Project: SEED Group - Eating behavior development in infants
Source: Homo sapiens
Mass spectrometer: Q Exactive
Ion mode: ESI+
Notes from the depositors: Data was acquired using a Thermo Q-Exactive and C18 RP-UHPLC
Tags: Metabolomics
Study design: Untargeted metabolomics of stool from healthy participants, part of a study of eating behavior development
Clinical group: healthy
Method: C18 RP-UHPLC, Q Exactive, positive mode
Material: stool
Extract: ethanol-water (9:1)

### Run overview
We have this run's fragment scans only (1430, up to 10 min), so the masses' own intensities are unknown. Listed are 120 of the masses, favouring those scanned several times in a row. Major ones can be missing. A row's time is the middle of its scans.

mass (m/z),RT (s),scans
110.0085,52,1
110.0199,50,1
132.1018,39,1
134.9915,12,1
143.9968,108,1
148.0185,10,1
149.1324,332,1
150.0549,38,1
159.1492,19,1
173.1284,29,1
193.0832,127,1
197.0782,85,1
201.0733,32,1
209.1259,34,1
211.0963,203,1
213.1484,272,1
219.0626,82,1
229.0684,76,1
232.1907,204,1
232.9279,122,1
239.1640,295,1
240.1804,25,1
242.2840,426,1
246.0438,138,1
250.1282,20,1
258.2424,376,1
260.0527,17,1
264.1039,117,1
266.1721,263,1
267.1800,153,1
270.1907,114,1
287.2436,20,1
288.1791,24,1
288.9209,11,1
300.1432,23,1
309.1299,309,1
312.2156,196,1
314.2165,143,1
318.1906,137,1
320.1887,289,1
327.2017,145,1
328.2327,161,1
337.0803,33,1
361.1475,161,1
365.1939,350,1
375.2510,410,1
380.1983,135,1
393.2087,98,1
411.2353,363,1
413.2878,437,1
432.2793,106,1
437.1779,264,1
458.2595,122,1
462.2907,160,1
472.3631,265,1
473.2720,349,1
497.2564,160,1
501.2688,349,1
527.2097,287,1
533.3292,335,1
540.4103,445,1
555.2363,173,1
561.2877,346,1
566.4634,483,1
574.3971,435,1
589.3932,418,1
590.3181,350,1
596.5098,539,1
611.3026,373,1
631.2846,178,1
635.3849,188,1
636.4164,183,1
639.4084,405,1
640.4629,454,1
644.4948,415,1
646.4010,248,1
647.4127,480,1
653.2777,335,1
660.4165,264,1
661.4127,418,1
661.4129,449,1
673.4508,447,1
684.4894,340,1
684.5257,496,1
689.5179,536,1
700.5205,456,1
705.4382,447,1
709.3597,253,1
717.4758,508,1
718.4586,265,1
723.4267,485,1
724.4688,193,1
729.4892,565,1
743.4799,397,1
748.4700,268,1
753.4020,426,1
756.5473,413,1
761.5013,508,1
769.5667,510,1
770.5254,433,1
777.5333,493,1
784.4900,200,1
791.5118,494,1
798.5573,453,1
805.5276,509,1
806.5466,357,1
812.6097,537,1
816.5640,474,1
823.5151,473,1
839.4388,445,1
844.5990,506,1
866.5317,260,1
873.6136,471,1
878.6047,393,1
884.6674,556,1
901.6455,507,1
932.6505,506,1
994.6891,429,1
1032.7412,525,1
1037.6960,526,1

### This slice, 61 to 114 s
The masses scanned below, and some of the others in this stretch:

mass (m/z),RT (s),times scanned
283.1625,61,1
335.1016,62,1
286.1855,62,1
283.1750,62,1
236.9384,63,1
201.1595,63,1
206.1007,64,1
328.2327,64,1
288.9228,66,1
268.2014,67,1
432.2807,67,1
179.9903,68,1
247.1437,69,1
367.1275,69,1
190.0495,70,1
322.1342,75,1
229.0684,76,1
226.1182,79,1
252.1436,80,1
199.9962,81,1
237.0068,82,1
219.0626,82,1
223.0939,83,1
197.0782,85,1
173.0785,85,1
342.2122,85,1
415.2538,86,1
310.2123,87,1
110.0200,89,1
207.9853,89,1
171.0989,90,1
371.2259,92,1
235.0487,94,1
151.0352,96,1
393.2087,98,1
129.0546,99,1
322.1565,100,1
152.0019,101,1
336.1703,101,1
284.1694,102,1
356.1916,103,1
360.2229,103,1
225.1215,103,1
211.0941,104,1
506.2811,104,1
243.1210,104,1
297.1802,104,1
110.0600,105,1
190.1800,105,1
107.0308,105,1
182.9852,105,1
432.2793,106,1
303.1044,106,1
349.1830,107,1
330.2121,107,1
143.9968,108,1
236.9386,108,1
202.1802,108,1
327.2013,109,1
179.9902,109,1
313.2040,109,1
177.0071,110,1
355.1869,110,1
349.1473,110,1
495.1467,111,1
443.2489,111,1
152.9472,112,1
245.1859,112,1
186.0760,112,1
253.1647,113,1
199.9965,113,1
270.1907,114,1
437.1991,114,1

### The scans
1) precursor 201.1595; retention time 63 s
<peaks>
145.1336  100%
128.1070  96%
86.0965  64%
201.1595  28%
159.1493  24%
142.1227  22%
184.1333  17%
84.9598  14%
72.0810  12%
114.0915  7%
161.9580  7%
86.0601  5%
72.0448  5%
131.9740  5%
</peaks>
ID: Fragments: 184.1333 C10H18NO2+, 159.1493 C8H19N2O+, 145.1336 C7H17N2O+, 142.1227 C8H16NO+, 128.1070 C7H14NO+, 86.0965 C5H12N+. Ion formula C10H21N2O2+; adduct and structure open. Class: Carboxylic acids and derivatives.

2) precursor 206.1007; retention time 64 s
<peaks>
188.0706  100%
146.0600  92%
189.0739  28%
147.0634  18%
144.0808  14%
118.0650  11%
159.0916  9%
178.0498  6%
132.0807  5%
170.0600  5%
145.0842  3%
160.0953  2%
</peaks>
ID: Likely Tryptophan, NC(Cc1c[nH]c2ccccc12)C(=O)O (C11H12N2O2, [M+H]+). Class: Indoles and derivatives. The selected precursor is its M+1 isotope peak.

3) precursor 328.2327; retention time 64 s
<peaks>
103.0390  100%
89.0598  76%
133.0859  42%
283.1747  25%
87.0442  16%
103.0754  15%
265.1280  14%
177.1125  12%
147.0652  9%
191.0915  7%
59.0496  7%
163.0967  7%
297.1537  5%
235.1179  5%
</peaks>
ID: Neutral losses: C2H7N to 283.1747. Fragment formulas: 283.1747 C12H27O7+, 103.0390 C4H7O3+, 89.0598 C4H9O2+, 87.0442 C4H7O2+. C14H34NO7+; most likely C14H30O7 as [M+NH4]+. No structure assigned.

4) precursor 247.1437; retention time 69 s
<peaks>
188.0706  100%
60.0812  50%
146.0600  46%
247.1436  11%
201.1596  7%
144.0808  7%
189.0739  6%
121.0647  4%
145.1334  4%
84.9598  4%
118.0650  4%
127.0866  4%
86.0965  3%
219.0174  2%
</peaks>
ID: Peaks explained: 188.0706 C11H10NO2+, 146.0600 C9H8NO+, 60.0812 C3H10N+. [M+H]+ of Hypaphorine (C14H18N2O2); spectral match. C[N+](C)(C)C(Cc1c[nH]c2ccccc12)C(=O)[O-]

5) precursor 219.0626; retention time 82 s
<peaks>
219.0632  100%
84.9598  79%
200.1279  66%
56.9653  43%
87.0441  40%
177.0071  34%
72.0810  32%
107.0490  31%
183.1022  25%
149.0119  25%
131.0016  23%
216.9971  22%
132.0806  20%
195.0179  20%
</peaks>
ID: By mass alone: 107.0490 C7H7O+, 87.0441 C4H7O2+, 72.0810 C4H10N+. No confident formula. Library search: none.

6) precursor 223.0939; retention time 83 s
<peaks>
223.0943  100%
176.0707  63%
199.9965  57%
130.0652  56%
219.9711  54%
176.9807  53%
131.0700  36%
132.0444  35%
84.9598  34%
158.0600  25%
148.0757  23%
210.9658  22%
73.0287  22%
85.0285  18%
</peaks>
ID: By mass alone: 131.0700 C6H11O3+, 130.0652 C9H8N+, 85.0285 C4H5O2+, 73.0287 C3H5O2+. No confident formula. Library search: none.

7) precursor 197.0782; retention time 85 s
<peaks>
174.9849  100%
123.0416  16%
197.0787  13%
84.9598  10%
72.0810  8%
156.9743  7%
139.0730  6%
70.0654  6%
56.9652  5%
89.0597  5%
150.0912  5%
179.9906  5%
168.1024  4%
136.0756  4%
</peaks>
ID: Best ion formula, uncertain: C8H14NaO4+. The call may need more than this one scan. Much of the strong signal is not assigned to this ion.

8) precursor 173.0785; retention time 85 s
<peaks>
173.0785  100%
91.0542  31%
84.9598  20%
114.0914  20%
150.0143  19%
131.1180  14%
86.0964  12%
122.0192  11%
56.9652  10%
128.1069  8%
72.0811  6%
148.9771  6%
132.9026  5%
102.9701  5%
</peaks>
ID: No confident formula. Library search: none.

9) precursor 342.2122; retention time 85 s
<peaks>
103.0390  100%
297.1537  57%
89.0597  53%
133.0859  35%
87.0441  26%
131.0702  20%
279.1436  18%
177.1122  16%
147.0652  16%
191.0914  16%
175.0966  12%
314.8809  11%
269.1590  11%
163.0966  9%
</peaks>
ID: Neutral losses: C2H7N to 297.1537. Peaks explained: 297.1537 C12H25O8+, 279.1436 C12H23O7+, 131.0702 C6H11O3+, 103.0390 C4H7O3+, 89.0597 C4H9O2+, 87.0441 C4H7O2+. Tentatively CCOC(=O)COCCOCCOCCOCCOCCO or a related isomer (C14H28O8, [M+NH4]+).
Structure candidates for C14H28O8 [M+NH4]+, most likely first: 0.42 CCOC(=O)COCCOCCOCCOCCOCCO | 0.58 none of these

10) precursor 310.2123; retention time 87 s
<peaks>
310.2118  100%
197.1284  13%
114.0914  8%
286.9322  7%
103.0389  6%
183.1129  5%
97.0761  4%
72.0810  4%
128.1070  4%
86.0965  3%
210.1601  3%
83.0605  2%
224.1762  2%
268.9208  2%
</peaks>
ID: By mass alone: 128.1070 C7H14NO+, 114.0914 C6H12NO+, 103.0389 C4H7O3+, 97.0761 C5H9N2+, 72.0810 C4H10N+. No confident formula. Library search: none.

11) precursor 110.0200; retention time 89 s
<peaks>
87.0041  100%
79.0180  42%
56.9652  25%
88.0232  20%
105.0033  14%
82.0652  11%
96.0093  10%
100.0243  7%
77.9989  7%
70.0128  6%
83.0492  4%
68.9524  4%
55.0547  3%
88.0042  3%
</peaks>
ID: Likely inorganic or metal-containing ion. A better scan would help confirm this.

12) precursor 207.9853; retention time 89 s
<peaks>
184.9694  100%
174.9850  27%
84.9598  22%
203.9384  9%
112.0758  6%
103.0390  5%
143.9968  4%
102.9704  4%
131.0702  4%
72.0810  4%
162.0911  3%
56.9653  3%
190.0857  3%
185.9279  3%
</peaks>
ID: Likely calcium adduct ion: CaC6H6N3OS+.

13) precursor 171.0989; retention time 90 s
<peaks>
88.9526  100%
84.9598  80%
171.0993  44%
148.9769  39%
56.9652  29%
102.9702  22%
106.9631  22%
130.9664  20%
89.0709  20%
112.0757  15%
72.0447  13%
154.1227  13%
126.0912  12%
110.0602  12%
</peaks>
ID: By mass alone: 126.0912 C7H12NO+, 112.0757 C6H10NO+, 110.0602 C6H8NO+. No confident formula. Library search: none.

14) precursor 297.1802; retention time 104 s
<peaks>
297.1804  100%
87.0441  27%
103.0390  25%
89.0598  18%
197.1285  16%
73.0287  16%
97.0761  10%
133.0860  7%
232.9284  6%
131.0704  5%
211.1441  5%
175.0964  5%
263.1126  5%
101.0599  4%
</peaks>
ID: By mass alone: 103.0390 C4H7O3+, 97.0761 C5H9N2+, 89.0598 C4H9O2+, 87.0441 C4H7O2+, 73.0287 C3H5O2+. Tentative formulas, best first: C15H25N2O4+ 0.42. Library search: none.

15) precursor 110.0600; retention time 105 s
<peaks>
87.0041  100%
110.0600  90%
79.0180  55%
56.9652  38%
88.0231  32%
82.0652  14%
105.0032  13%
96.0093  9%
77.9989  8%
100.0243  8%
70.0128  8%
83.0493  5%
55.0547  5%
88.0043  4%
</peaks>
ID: Neutral losses: CO to 82.0652, CH5N to 79.0180. Ion formula C6H8NO+; adduct and structure open. Possibly formed in the source. Much of the strong signal is not assigned to this ion.

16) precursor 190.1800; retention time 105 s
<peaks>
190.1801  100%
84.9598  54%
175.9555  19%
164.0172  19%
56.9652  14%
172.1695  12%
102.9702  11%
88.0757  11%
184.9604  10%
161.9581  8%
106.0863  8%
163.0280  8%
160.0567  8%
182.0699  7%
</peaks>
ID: Neutral losses: H2O to 172.1695. Best ion formula, uncertain: C10H24NO2+. Much of the strong signal is not assigned to this ion.

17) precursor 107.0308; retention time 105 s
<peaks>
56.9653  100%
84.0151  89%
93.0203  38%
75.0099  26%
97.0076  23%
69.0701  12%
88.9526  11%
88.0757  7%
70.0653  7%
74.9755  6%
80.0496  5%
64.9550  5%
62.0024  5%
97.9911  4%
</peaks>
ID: No confident formula. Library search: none.

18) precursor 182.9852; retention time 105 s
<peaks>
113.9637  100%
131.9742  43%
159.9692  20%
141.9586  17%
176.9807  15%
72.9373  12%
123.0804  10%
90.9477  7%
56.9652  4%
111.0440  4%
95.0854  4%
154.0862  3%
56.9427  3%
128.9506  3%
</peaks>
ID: Likely inorganic or metal-containing ion.

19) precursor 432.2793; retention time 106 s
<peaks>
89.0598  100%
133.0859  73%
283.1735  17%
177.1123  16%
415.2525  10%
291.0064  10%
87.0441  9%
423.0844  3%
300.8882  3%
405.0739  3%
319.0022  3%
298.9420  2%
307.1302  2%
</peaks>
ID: Neutral losses: NH3 to 415.2525. Fragments: 415.2525 C18H39O10+, 177.1123 C8H17O4+, 89.0598 C4H9O2+, 87.0441 C4H7O2+. Likely Nonaethylene glycol, OCCOCCOCCOCCOCCOCCOCCOCCOCCO (C18H38O10, [M+NH4]+).
Structure candidates for C18H38O10 [M+NH4]+, most likely first: 0.86 Nonaethylene glycol, OCCOCCOCCOCCOCCOCCOCCOCCOCCO | 0.14 none of these

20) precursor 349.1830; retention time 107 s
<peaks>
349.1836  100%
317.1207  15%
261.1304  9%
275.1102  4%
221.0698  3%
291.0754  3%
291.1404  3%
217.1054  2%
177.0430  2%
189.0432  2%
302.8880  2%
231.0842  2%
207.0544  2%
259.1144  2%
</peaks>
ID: Fragments: 291.1404 C11H24NaO7+, 275.1102 C10H20NaO7+, 261.1304 C10H22NaO6+. C14H30NaO8+; most likely C14H30O8 as [M+Na]+. No structure assigned.

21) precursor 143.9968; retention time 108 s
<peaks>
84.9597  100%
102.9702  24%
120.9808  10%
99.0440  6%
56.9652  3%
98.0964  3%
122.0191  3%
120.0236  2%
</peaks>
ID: Likely inorganic or metal-containing ion. A better scan would help confirm this.

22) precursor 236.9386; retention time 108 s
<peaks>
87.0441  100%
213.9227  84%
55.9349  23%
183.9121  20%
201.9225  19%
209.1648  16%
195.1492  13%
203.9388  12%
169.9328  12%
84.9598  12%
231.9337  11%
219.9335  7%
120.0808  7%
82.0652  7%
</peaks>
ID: Likely inorganic or metal-containing ion.

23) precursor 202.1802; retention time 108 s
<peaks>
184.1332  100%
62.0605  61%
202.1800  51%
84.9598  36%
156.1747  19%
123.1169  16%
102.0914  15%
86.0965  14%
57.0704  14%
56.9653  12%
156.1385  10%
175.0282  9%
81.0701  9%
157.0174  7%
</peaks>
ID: Neutral losses: CH2O2 to 156.1747, C2H6O to 156.1385. Fragment formulas: 156.1747 C10H22N+, 123.1169 C9H15+, 102.0914 C5H12NO+, 86.0965 C5H12N+, 62.0605 C2H8NO+, 57.0704 C4H9+. C11H24NO2+; most likely C11H23NO2 as [M+H]+. No structure assigned.
Structure candidates for C11H23NO2 [M+H]+, most likely first: 0.16 4-Hydroxy-1-(2-hydroxyethyl)-2,2,6,6-tetramethylpiperidine, CC1(C)CC(O)CC(C)(C)N1CCO | 0.07 N-(2-hydroxyethyl)nonanamide, CCCCCCCCC(=O)NCCO | 0.77 none of these

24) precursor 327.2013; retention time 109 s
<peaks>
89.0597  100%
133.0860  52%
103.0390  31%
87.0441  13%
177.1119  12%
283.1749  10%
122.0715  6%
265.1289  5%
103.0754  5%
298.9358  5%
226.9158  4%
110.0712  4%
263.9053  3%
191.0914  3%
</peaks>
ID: Comes out with scan 20, and together they fit one molecule, C14H30O8, as [M+Na]+ there and [M+H]+ here. Fragments: 283.1749 C12H27O7+, 265.1289 C11H21O7+, 177.1119 C8H17O4+, 103.0390 C4H7O3+, 89.0597 C4H9O2+, 87.0441 C4H7O2+. heptaethylene glycol, OCCOCCOCCOCCOCCOCCOCCO; C14H30O8, [M+H]+. No standard was run.
Structure candidates for C14H30O8 [M+H]+, most likely first: 0.95 heptaethylene glycol, OCCOCCOCCOCCOCCOCCOCCO | 0.05 none of these

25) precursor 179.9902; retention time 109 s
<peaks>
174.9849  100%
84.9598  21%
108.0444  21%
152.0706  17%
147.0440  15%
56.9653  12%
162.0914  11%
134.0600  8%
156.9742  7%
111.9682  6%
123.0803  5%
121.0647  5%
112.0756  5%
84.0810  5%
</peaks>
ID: No confident formula. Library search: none.

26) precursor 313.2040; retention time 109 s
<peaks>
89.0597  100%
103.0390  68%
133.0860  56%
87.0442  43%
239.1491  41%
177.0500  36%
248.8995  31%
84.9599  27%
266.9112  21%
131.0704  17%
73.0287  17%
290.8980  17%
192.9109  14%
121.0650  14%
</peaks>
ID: By mass alone: 121.0650 C8H9O+, 103.0390 C4H7O3+, 89.0597 C4H9O2+, 87.0442 C4H7O2+, 73.0287 C3H5O2+. No confident formula. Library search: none.

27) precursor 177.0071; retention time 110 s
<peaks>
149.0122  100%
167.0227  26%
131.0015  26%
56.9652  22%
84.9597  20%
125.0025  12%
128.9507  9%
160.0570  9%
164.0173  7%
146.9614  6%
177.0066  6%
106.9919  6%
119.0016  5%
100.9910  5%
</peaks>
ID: Likely metal adduct ion.

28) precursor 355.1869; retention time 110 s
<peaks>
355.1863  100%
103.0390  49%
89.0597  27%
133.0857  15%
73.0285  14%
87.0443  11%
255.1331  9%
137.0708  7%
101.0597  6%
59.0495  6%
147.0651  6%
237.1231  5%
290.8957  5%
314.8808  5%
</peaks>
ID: By mass alone: 137.0708 C7H9N2O+, 103.0390 C4H7O3+, 89.0597 C4H9O2+, 87.0443 C4H7O2+, 73.0285 C3H5O2+. Tentative formulas, best first: C17H27N2O6+ 0.21. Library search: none.

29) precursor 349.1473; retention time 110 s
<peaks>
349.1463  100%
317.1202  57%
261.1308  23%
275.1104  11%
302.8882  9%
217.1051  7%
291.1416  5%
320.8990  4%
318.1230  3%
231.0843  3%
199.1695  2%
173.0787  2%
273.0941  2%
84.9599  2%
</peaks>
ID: Neutral losses: CH4O to 317.1202, C5H8O4 to 217.1051. Best ion formula, uncertain: C13H26NaO9+. A better scan would help confirm this.

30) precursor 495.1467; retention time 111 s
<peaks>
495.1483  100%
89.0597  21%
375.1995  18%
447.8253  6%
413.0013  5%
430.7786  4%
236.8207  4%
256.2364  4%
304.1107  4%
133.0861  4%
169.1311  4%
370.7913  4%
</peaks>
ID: Best ion formula, uncertain: C21H28NaO12+.

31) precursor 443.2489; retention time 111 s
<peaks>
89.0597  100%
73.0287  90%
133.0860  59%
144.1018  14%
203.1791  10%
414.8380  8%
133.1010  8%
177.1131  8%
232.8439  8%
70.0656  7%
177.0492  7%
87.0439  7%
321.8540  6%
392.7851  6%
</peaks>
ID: Fragment formulas: 203.1791 C15H23+, 89.0597 C4H9O2+, 73.0287 C3H5O2+. C19H39O11+; most likely C19H38O11 as [M+H]+. No structure assigned.
Structure candidates for C19H38O11 [M+H]+, most likely first: 0.17 O=COCCOCCOCCOCCOCCOCCOCCOCCOCCO (in silico) | 0.05 O=C(O)CCOCCOCCOCCOCCOCCOCCOCCOCCO | 0.78 none of these

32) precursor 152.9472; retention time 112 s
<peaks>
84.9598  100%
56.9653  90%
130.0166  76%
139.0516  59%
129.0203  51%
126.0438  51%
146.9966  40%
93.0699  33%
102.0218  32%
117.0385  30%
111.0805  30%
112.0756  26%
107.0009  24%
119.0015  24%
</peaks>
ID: No confident formula. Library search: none.

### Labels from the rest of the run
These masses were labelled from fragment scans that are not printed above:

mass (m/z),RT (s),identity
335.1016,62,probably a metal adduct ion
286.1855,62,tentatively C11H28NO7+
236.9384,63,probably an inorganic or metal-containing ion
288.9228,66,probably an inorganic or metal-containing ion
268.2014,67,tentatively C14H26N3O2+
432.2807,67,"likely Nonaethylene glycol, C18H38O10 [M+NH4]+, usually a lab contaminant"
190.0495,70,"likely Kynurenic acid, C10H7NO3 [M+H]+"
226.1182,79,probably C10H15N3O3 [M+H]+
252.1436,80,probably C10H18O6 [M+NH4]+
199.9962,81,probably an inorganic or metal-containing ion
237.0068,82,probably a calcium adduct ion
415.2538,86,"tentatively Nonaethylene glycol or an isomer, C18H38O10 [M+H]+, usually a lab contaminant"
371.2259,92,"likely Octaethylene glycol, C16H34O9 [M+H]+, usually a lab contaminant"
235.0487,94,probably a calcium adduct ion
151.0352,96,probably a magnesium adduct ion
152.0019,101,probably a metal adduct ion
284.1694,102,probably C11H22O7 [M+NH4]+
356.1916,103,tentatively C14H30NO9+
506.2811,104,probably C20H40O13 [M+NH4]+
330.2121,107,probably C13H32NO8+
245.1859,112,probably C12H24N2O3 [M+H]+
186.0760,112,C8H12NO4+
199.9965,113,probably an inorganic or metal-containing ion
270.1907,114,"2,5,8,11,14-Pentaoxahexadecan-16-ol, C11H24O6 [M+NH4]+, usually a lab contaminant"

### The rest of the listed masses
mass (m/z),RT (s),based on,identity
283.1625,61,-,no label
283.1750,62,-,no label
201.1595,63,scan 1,C10H21N2O2+
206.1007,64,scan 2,perhaps an isotope peak of C11H13N2O2+
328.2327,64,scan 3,probably C14H30O7 [M+NH4]+
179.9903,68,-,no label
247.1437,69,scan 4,"putatively Hypaphorine, C14H18N2O2 [M+H]+"
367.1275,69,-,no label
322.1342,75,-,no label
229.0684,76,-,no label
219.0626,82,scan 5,no label
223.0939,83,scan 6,no label
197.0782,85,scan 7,tentatively C8H14NaO4+ (the spectrum may be mixed)
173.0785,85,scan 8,no label
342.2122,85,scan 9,"tentatively CCOC(=O)COCCOCCOCCOCCOCCO or an isomer, C14H28O8 [M+NH4]+, usually a lab contaminant"
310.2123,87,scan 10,no label
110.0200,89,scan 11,probably an inorganic or metal-containing ion
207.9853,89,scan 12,probably a calcium adduct ion
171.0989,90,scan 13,no label
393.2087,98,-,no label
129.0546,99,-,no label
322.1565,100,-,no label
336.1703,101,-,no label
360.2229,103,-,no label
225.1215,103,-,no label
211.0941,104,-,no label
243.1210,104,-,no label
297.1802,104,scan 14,no label
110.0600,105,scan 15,probably C6H8NO+ (the spectrum may be mixed)
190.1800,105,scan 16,tentatively C10H24NO2+ (the spectrum may be mixed)
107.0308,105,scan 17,no label
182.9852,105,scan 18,probably an inorganic or metal-containing ion
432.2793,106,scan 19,"likely Nonaethylene glycol, C18H38O10 [M+NH4]+, usually a lab contaminant"
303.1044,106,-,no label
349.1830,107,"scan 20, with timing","probably [M+Na]+ of the molecule that gives 327.2013 (heptaethylene glycol), usually a lab contaminant"
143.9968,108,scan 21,probably an inorganic or metal-containing ion
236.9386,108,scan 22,probably an inorganic or metal-containing ion
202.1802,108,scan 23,probably C11H23NO2 [M+H]+
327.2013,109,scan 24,"heptaethylene glycol, C14H30O8 [M+H]+, usually a lab contaminant"
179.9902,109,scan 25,no label
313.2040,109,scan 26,no label
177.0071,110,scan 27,probably a metal adduct ion
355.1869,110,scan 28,no label
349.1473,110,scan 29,tentatively C13H26NaO9+
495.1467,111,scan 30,tentatively C21H28NaO12+
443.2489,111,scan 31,probably C19H38O11 [M+H]+
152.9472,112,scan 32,no label
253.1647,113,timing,"probably [M+H]+ of the molecule that gives 270.1907 (2,5,8,11,14-Pentaoxahexadecan-16-ol), usually a lab contaminant"
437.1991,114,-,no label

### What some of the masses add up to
- At 109 s, 2 masses probably come from one molecule, heptaethylene glycol (C14H30O8), usually a lab contaminant: 327.2013 [M+H]+ and 349.1830 [M+Na]+.
- At 114 s, 2 masses probably come from one molecule, 2,5,8,11,14-Pentaoxahexadecan-16-ol (C11H24O6), usually a lab contaminant: 270.1907 [M+NH4]+ and 253.1647 [M+H]+.